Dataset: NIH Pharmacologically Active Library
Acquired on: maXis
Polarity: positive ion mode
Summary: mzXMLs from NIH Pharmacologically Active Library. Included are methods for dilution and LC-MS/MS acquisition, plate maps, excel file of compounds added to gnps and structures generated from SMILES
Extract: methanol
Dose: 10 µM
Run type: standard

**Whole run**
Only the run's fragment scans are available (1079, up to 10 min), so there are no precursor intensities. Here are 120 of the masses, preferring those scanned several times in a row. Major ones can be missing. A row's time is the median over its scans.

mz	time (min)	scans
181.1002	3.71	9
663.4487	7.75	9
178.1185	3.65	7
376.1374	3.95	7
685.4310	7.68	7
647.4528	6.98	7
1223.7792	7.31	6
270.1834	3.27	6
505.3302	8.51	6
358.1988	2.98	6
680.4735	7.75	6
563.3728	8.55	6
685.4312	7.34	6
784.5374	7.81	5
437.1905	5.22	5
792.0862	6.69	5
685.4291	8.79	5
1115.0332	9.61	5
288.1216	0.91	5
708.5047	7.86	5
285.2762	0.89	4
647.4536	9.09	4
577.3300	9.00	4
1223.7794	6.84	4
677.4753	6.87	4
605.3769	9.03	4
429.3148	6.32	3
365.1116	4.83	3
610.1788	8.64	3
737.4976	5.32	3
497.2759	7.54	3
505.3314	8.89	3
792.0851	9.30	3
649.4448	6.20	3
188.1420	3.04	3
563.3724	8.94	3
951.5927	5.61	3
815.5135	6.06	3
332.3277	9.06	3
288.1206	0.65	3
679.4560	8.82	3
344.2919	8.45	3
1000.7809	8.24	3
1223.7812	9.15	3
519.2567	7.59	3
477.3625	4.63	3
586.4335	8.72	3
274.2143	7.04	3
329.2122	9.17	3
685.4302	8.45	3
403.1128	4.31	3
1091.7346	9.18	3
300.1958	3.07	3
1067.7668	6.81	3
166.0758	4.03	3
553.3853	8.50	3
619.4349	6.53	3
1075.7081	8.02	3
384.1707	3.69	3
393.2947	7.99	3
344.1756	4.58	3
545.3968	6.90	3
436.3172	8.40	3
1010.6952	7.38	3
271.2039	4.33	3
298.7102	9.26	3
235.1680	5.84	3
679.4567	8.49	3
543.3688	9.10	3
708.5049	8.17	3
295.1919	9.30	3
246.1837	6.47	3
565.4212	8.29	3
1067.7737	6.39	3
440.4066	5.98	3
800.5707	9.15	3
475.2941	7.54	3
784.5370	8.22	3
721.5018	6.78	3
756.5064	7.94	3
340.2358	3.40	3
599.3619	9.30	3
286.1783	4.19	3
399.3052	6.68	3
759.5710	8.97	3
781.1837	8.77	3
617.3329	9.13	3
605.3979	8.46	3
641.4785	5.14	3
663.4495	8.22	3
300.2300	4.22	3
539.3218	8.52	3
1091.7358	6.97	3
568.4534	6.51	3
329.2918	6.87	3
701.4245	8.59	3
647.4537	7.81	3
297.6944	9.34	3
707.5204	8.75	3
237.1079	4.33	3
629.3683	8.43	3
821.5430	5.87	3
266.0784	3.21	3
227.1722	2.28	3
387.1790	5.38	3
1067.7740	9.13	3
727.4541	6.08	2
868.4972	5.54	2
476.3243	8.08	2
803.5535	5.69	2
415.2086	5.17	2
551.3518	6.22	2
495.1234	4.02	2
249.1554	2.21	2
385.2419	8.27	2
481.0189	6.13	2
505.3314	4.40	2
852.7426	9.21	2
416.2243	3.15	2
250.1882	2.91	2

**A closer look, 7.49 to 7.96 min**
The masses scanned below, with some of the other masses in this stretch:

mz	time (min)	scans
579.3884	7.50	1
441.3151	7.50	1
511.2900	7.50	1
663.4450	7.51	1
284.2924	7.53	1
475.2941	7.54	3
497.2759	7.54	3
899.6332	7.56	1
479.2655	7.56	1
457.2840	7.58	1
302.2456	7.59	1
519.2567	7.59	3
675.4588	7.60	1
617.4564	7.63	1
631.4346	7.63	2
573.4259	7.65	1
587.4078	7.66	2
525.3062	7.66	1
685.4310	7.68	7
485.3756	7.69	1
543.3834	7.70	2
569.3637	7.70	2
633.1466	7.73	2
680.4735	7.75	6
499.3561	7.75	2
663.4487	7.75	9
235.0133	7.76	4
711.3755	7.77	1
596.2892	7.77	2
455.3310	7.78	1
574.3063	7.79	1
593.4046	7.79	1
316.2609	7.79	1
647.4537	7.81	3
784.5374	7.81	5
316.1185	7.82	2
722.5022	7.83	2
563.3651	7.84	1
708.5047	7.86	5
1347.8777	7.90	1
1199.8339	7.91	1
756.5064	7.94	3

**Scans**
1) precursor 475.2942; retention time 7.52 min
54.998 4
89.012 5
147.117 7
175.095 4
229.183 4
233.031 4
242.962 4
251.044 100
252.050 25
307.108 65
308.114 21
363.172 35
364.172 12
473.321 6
Tentatively bis(2,4-ditert-butylphenyl) hydrogen phosphate, CC(C)(C)c1ccc(OP(=O)(O)Oc2ccc(C(C)(C)C)cc2C(C)(C)C)c(C(C)(C)C)c1 (C28H43O4P, [M+H]+). Likely class: Organic phosphoric acids and derivatives.
Peak assignments: 363.172: C20H28O4P+; 307.108: C16H20O4P+; 251.044: C12H12O4P+; 147.117: C11H15+
Structure candidates for C28H43O4P [M+H]+, most likely first: bis(2,4-ditert-butylphenyl) hydrogen phosphate, CC(C)(C)c1ccc(OP(=O)(O)Oc2ccc(C(C)(C)C)cc2C(C)(C)C)c(C(C)(C)C)c1: 67%; none of these: 33%

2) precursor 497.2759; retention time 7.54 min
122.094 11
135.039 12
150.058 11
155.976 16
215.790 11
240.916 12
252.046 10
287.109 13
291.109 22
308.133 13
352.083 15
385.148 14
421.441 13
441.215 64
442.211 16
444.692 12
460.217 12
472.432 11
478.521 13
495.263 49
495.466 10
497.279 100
Appears at about the same time as scan 1, and the two masses fit one molecule, C28H43O4P, as [M+H]+ there and [M+Na]+ here. So this ion is probably C28H43NaO4P+.

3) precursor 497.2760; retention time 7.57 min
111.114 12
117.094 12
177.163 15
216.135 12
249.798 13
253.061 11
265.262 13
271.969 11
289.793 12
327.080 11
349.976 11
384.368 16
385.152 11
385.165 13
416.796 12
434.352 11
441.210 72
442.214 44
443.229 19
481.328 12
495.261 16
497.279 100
Comes out with scan 1, and the two masses fit one molecule, C28H43O4P, as [M+H]+ there and [M+Na]+ here. That would make the ion C28H43NaO4P+.

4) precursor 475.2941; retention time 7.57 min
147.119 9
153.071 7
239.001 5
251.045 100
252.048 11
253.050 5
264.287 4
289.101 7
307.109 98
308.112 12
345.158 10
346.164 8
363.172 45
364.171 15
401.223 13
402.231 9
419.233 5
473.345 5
Tentatively bis(2,4-ditert-butylphenyl) hydrogen phosphate, CC(C)(C)c1ccc(OP(=O)(O)Oc2ccc(C(C)(C)C)cc2C(C)(C)C)c(C(C)(C)C)c1 (C28H43O4P, [M+H]+). Likely class: Organic phosphoric acids and derivatives.
Peak assignments: 419.233: C24H36O4P+ (loss of C4H8); 401.223: C24H34O3P+ (loss of C4H10O); 363.172: C20H28O4P+; 345.158: C20H26O3P+; 307.109: C16H20O4P+; 289.101: C16H18O3P+; 251.045: C12H12O4P+; 153.071: C12H9+
Structure candidates for C28H43O4P [M+H]+, most likely first: bis(2,4-ditert-butylphenyl) hydrogen phosphate, CC(C)(C)c1ccc(OP(=O)(O)Oc2ccc(C(C)(C)C)cc2C(C)(C)C)c(C(C)(C)C)c1: 67%; none of these: 33%

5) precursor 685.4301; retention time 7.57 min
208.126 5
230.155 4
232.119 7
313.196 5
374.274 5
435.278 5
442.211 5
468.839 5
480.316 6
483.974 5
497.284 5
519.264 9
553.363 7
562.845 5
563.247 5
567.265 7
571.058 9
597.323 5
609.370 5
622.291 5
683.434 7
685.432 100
Tentative composition C42H63NaO4P+. Another ion of the same compound would help confirm this.

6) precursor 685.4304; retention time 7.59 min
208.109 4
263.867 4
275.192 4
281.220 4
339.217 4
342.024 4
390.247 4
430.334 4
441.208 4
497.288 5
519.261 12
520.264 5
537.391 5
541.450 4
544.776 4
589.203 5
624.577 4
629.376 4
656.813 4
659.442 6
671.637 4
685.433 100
Tentative composition C42H63NaO4P+. Another ion of the same compound would help confirm this.

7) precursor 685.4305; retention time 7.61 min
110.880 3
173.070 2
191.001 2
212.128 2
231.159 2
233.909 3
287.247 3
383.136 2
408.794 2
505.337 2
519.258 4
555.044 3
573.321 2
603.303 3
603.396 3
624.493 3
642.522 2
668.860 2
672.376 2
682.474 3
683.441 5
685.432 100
Tentative composition C42H63NaO4P+. Another ion of the same compound would help confirm this.

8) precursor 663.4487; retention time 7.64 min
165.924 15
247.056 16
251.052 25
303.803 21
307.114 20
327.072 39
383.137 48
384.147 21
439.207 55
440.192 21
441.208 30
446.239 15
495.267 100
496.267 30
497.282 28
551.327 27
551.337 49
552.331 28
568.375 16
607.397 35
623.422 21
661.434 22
Tentative composition C42H64O4P+.

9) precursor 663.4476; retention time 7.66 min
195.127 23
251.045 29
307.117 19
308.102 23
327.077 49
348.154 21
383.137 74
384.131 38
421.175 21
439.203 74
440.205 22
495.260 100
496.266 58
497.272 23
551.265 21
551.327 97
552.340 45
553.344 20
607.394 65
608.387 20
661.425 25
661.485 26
Tentative composition C42H64O4P+.
Peak assignments: 607.394: C38H56O4P+ (loss of C4H8); 551.327: C34H48O4P+; 495.260: C30H40O4P+; 439.203: C26H32O4P+; 383.137: C22H24O4P+; 251.045: C12H12O4P+
Structure candidates for C42H63O4P [M+H]+, most likely first: Tris(2,4-di-tert-butylphenyl)phosphate, CC(C)(C)c1ccc(OP(=O)(Oc2ccc(C(C)(C)C)cc2C(C)(C)C)Oc2ccc(C(C)(C)C)cc2C(C)(C)C)c(C(C)(C)C)c1: 22%; none of these: 78%

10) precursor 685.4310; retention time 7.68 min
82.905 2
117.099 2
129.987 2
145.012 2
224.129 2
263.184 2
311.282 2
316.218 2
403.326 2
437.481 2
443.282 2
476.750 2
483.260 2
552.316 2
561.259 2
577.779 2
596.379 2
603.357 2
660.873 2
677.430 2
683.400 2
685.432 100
Tentative composition C42H63NaO4P+. Another ion of the same compound would help confirm this.

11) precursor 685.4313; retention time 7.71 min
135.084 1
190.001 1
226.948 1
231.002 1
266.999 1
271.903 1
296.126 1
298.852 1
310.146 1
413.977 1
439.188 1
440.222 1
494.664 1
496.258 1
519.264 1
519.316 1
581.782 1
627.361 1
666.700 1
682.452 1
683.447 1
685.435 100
Tentative composition C42H63NaO4P+. Another ion of the same compound would help confirm this.

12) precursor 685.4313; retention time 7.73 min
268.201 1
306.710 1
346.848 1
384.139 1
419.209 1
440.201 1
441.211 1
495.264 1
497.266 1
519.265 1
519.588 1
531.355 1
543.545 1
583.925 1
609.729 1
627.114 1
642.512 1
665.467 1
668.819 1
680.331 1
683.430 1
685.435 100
Tentative composition C42H63NaO4P+. Another ion of the same compound would help confirm this.

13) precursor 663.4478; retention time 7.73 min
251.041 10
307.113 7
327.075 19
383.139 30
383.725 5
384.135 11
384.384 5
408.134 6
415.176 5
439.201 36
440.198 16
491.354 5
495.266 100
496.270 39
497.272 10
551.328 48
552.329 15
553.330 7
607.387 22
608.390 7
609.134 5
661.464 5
Likely Tris(2,4-di-tert-butylphenyl)phosphate, CC(C)(C)c1ccc(OP(=O)(Oc2ccc(C(C)(C)C)cc2C(C)(C)C)Oc2ccc(C(C)(C)C)cc2C(C)(C)C)c(C(C)(C)C)c1 (C42H63O4P, [M+H]+). Likely class: Organic phosphoric acids and derivatives.
Peak assignments: 607.387: C38H56O4P+ (loss of C4H8); 551.328: C34H48O4P+; 495.266: C30H40O4P+; 439.201: C26H32O4P+; 383.139: C22H24O4P+; 327.075: C18H16O4P+; 307.113: C23H15O+
Structure candidates for C42H63O4P [M+H]+, most likely first: Tris(2,4-di-tert-butylphenyl)phosphate, CC(C)(C)c1ccc(OP(=O)(Oc2ccc(C(C)(C)C)cc2C(C)(C)C)Oc2ccc(C(C)(C)C)cc2C(C)(C)C)c(C(C)(C)C)c1: 81%; none of these: 19%

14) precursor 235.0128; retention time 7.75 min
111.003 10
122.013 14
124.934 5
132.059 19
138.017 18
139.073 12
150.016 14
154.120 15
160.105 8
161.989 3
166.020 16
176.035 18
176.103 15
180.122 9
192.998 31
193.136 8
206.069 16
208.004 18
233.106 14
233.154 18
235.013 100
Tentative composition C8H6F3N2OS+.

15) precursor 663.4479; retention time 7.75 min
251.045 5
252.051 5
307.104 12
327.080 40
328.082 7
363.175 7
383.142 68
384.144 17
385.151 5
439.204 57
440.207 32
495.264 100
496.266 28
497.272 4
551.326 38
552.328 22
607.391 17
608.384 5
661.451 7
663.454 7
Ion C42H64O4P+, likely [M+H]+ of C42H63O4P; structure open.
Peak assignments: 663.454: C42H64O4P+ precursor; 607.391: C38H56O4P+ (loss of C4H8); 551.326: C34H48O4P+; 495.264: C30H40O4P+; 439.204: C26H32O4P+; 385.151: C22H26O4P+; 383.142: C22H24O4P+; 363.175: C27H23O+; 251.045: C12H12O4P+
Structure candidates for C42H63O4P [M+H]+, most likely first: Tris(2,4-di-tert-butylphenyl)phosphate, CC(C)(C)c1ccc(OP(=O)(Oc2ccc(C(C)(C)C)cc2C(C)(C)C)Oc2ccc(C(C)(C)C)cc2C(C)(C)C)c(C(C)(C)C)c1: 43%; CC(C)(C)c1cc(OP(=O)(Oc2ccc(C(C)(C)C)cc2C(C)(C)C)Oc2ccc(C(C)(C)C)cc2C(C)(C)C)cc(C(C)(C)C)c1: 4%; tris(2,6-ditert-butylphenyl) phosphate, CC(C)(C)c1cccc(C(C)(C)C)c1OP(=O)(Oc1c(C(C)(C)C)cccc1C(C)(C)C)Oc1c(C(C)(C)C)cccc1C(C)(C)C: 3%; none of these: 50%

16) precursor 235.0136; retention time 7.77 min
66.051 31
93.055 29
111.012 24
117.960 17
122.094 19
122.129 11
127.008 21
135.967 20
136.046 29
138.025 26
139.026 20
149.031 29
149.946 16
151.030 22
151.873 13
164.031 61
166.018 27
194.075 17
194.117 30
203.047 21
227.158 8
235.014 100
Likely Riluzole, Nc1nc2ccc(OC(F)(F)F)cc2s1 (C8H5F3N2OS, [M+H]+).

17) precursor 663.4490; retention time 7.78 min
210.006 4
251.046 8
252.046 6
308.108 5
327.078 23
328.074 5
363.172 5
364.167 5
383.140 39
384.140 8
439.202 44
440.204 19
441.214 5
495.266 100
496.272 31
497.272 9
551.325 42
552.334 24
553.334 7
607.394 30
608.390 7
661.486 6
Likely Tris(2,4-di-tert-butylphenyl)phosphate, CC(C)(C)c1ccc(OP(=O)(Oc2ccc(C(C)(C)C)cc2C(C)(C)C)Oc2ccc(C(C)(C)C)cc2C(C)(C)C)c(C(C)(C)C)c1 (C42H63O4P, [M+H]+). Likely class: Organic phosphoric acids and derivatives.
Peak assignments: 607.394: C38H56O4P+ (loss of C4H8); 551.325: C34H48O4P+; 495.266: C30H40O4P+; 441.214: C26H34O4P+; 439.202: C26H32O4P+; 383.140: C22H24O4P+
Structure candidates for C42H63O4P [M+H]+, most likely first: Tris(2,4-di-tert-butylphenyl)phosphate, CC(C)(C)c1ccc(OP(=O)(Oc2ccc(C(C)(C)C)cc2C(C)(C)C)Oc2ccc(C(C)(C)C)cc2C(C)(C)C)c(C(C)(C)C)c1: 81%; none of these: 19%

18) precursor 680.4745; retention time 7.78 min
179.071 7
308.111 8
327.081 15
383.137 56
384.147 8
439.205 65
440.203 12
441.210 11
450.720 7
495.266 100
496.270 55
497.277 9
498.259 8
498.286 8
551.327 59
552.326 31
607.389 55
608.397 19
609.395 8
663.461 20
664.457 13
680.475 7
Elutes with scan 13, and together they fit one molecule, C42H63O4P, as [M+H]+ there and [M+NH4]+ here. So this ion is probably C42H67NO4P+.
Peak assignments: 680.475: C42H67NO4P+ precursor; 607.389: C38H56O4P+ (loss of C4H11N); 552.326: C33H47NO4P+; 551.327: C34H48O4P+; 497.277: C30H42O4P+; 495.266: C30H40O4P+; 439.205: C26H32O4P+; 383.137: C22H24O4P+

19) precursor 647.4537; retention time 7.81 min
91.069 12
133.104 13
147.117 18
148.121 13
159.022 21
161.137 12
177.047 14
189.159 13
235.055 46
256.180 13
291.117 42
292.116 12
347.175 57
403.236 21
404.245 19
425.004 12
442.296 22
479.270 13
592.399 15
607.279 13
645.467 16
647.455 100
Tentative composition C42H64O3P+. This scan alone may not settle the call.

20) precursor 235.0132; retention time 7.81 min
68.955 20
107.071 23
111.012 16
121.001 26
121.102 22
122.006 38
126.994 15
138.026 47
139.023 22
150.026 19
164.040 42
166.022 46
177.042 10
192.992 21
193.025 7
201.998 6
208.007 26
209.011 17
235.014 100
Likely Riluzole, Nc1nc2ccc(OC(F)(F)F)cc2s1 (C8H5F3N2OS, [M+H]+). Likely class: Benzothiazoles.
Peak assignments: 235.014: C8H6F3N2OS+ precursor; 192.992: C7H4F3OS+ (loss of CH2N2); 126.994: C4H3N2OS+; 121.001: C3F3N2+
Structure candidates for C8H5F3N2OS [M+H]+, most likely first: Riluzole, Nc1nc2ccc(OC(F)(F)F)cc2s1: 71%; 5-(trifluoromethoxy)-1,3-benzothiazol-2-amine, Nc1nc2cc(OC(F)(F)F)ccc2s1: 5%; none of these: 24%

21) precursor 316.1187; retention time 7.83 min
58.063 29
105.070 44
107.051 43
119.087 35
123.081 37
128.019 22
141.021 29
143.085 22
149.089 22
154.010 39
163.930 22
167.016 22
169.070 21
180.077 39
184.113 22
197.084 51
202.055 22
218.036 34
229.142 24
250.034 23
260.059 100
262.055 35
Tentatively Bumetrizole, Cc1cc(-n2nc3ccc(Cl)cc3n2)c(O)c(C(C)(C)C)c1 (C17H18ClN3O, [M+H]+).

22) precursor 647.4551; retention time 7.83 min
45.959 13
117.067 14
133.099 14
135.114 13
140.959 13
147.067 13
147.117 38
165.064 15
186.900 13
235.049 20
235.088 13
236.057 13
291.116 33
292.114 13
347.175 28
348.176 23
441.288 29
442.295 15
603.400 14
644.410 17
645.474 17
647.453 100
Tentative composition C42H64O3P+. This scan alone may not settle the call.

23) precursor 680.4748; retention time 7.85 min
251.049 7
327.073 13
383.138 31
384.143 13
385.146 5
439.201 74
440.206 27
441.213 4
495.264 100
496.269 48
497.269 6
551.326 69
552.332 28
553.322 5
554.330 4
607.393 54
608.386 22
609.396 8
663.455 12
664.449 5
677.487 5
Comes out with scan 13, and together they fit one molecule, C42H63O4P, as [M+H]+ there and [M+NH4]+ here. That would make the ion C42H67NO4P+.
Peak assignments: 664.449: C41H63NO4P+ (loss of CH4); 663.455: C42H64O4P+ (loss of NH3); 608.386: C37H55NO4P+ (loss of C5H12); 607.393: C38H56O4P+ (loss of C4H11N); 551.326: C34H48O4P+; 495.264: C30H40O4P+; 441.213: C26H34O4P+; 439.201: C26H32O4P+; 383.138: C22H24O4P+; 327.073: C18H16O4P+

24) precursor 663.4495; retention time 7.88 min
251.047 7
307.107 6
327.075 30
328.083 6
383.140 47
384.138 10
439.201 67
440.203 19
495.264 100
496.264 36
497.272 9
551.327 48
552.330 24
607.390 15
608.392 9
Likely Tris(2,4-di-tert-butylphenyl)phosphate, CC(C)(C)c1ccc(OP(=O)(Oc2ccc(C(C)(C)C)cc2C(C)(C)C)Oc2ccc(C(C)(C)C)cc2C(C)(C)C)c(C(C)(C)C)c1 (C42H63O4P, [M+H]+). Likely class: Organic phosphoric acids and derivatives.
Peak assignments: 607.390: C38H56O4P+ (loss of C4H8); 551.327: C34H48O4P+; 495.264: C30H40O4P+; 439.201: C26H32O4P+; 383.140: C22H24O4P+; 327.075: C18H16O4P+; 307.107: C16H20O4P+
Structure candidates for C42H63O4P [M+H]+, most likely first: Tris(2,4-di-tert-butylphenyl)phosphate, CC(C)(C)c1ccc(OP(=O)(Oc2ccc(C(C)(C)C)cc2C(C)(C)C)Oc2ccc(C(C)(C)C)cc2C(C)(C)C)c(C(C)(C)C)c1: 82%; none of these: 18%

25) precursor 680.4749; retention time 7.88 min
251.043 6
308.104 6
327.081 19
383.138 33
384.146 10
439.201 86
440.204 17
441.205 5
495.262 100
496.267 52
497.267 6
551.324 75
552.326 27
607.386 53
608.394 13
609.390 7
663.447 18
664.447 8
Comes out with scan 13, and together they fit one molecule, C42H63O4P, as [M+H]+ there and [M+NH4]+ here. The ion is then C42H67NO4P+.
Peak assignments: 664.447: C41H63NO4P+ (loss of CH4); 663.447: C42H64O4P+ (loss of NH3); 607.386: C38H56O4P+ (loss of C4H11N); 551.324: C34H48O4P+; 495.262: C30H40O4P+; 439.201: C26H32O4P+; 383.138: C22H24O4P+; 251.043: C12H12O4P+

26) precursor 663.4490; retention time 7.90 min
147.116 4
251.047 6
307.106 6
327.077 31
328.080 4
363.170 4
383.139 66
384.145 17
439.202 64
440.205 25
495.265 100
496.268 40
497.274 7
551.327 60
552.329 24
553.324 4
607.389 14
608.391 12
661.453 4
Likely Tris(2,4-di-tert-butylphenyl)phosphate, CC(C)(C)c1ccc(OP(=O)(Oc2ccc(C(C)(C)C)cc2C(C)(C)C)Oc2ccc(C(C)(C)C)cc2C(C)(C)C)c(C(C)(C)C)c1 (C42H63O4P, [M+H]+). Likely class: Organic phosphoric acids and derivatives.
Peak assignments: 607.389: C38H56O4P+ (loss of C4H8); 551.327: C34H48O4P+; 495.265: C30H40O4P+; 439.202: C26H32O4P+; 383.139: C22H24O4P+; 307.106: C16H20O4P+; 147.116: C11H15+
Structure candidates for C42H63O4P [M+H]+, most likely first: Tris(2,4-di-tert-butylphenyl)phosphate, CC(C)(C)c1ccc(OP(=O)(Oc2ccc(C(C)(C)C)cc2C(C)(C)C)Oc2ccc(C(C)(C)C)cc2C(C)(C)C)c(C(C)(C)C)c1: 82%; none of these: 18%

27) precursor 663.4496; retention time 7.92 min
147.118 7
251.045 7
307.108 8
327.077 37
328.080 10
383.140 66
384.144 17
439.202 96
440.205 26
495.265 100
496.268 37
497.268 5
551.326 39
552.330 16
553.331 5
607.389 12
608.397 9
Likely Tris(2,4-di-tert-butylphenyl)phosphate, CC(C)(C)c1ccc(OP(=O)(Oc2ccc(C(C)(C)C)cc2C(C)(C)C)Oc2ccc(C(C)(C)C)cc2C(C)(C)C)c(C(C)(C)C)c1 (C42H63O4P, [M+H]+). Likely class: Organic phosphoric acids and derivatives.
Peak assignments: 607.389: C38H56O4P+ (loss of C4H8); 551.326: C34H48O4P+; 495.265: C30H40O4P+; 439.202: C26H32O4P+; 383.140: C22H24O4P+; 251.045: C12H12O4P+; 147.118: C11H15+
Structure candidates for C42H63O4P [M+H]+, most likely first: Tris(2,4-di-tert-butylphenyl)phosphate, CC(C)(C)c1ccc(OP(=O)(Oc2ccc(C(C)(C)C)cc2C(C)(C)C)Oc2ccc(C(C)(C)C)cc2C(C)(C)C)c(C(C)(C)C)c1: 82%; none of these: 18%

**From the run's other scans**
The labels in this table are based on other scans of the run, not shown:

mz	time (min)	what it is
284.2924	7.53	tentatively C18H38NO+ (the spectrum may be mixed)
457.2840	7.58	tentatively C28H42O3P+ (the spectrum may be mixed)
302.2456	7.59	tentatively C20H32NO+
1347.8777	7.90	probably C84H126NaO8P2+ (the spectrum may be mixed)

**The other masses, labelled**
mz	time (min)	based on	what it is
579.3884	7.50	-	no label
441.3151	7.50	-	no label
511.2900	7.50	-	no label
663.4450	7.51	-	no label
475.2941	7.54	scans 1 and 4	tentatively bis(2,4-ditert-butylphenyl) hydrogen phosphate, C28H43O4P [M+H]+, usually a lab contaminant
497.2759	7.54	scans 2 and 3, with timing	probably [M+Na]+ of the molecule that gives 475.2941 (C28H43O4P), usually a lab contaminant
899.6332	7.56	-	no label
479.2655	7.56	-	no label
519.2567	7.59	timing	probably [M+2Na-H]+ of the molecule that gives 475.2941 (C28H43O4P), usually a lab contaminant
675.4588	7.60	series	probably a PEG-type polymer or detergent, one of a series 44.026 Da apart in neutral mass
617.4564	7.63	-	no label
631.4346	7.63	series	probably a PEG-type polymer or detergent, one of a series 44.026 Da apart in neutral mass
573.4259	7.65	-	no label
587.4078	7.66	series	probably a PEG-type polymer or detergent, one of a series 44.026 Da apart in neutral mass
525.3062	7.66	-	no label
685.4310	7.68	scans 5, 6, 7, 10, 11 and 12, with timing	probably [M+Na]+ of the molecule that gives 663.4487 (likely Tris(2,4-di-tert-butylphenyl)phosphate), usually a lab contaminant
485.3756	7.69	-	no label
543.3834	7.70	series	probably a PEG-type polymer or detergent, one of a series 44.026 Da apart in neutral mass
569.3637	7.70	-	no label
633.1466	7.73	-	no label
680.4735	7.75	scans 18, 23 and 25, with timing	probably [M+NH4]+ of the molecule that gives 663.4487 (likely Tris(2,4-di-tert-butylphenyl)phosphate), usually a lab contaminant
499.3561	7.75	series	probably a PEG-type polymer or detergent, one of a series 44.026 Da apart in neutral mass
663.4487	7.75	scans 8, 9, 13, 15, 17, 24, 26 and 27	likely Tris(2,4-di-tert-butylphenyl)phosphate, C42H63O4P [M+H]+, usually a lab contaminant
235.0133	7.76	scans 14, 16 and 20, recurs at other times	likely Riluzole, C8H5F3N2OS [M+H]+ (perhaps background, or a peak's tail)
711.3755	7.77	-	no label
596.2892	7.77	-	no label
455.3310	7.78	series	probably a PEG-type polymer or detergent, one of a series 44.026 Da apart in neutral mass
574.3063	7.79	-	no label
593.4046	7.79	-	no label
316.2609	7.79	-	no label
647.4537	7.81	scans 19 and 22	tentatively C42H64O3P+
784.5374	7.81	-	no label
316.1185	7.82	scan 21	tentatively Bumetrizole, C17H18ClN3O [M+H]+, usually a lab contaminant
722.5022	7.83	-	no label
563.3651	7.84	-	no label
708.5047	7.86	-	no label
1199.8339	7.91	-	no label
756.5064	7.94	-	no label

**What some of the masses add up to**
- At 7.54 min, 3 masses probably come from one molecule, tentatively bis(2,4-ditert-butylphenyl) hydrogen phosphate (C28H43O4P), usually a lab contaminant: 475.2941 [M+H]+, 497.2759 [M+Na]+ and 519.2567 [M+2Na-H]+.
- At 7.75 min, 3 masses probably come from one molecule, likely Tris(2,4-di-tert-butylphenyl)phosphate (C42H63O4P), usually a lab contaminant: 663.4487 [M+H]+, 685.4310 [M+Na]+ and 680.4735 [M+NH4]+.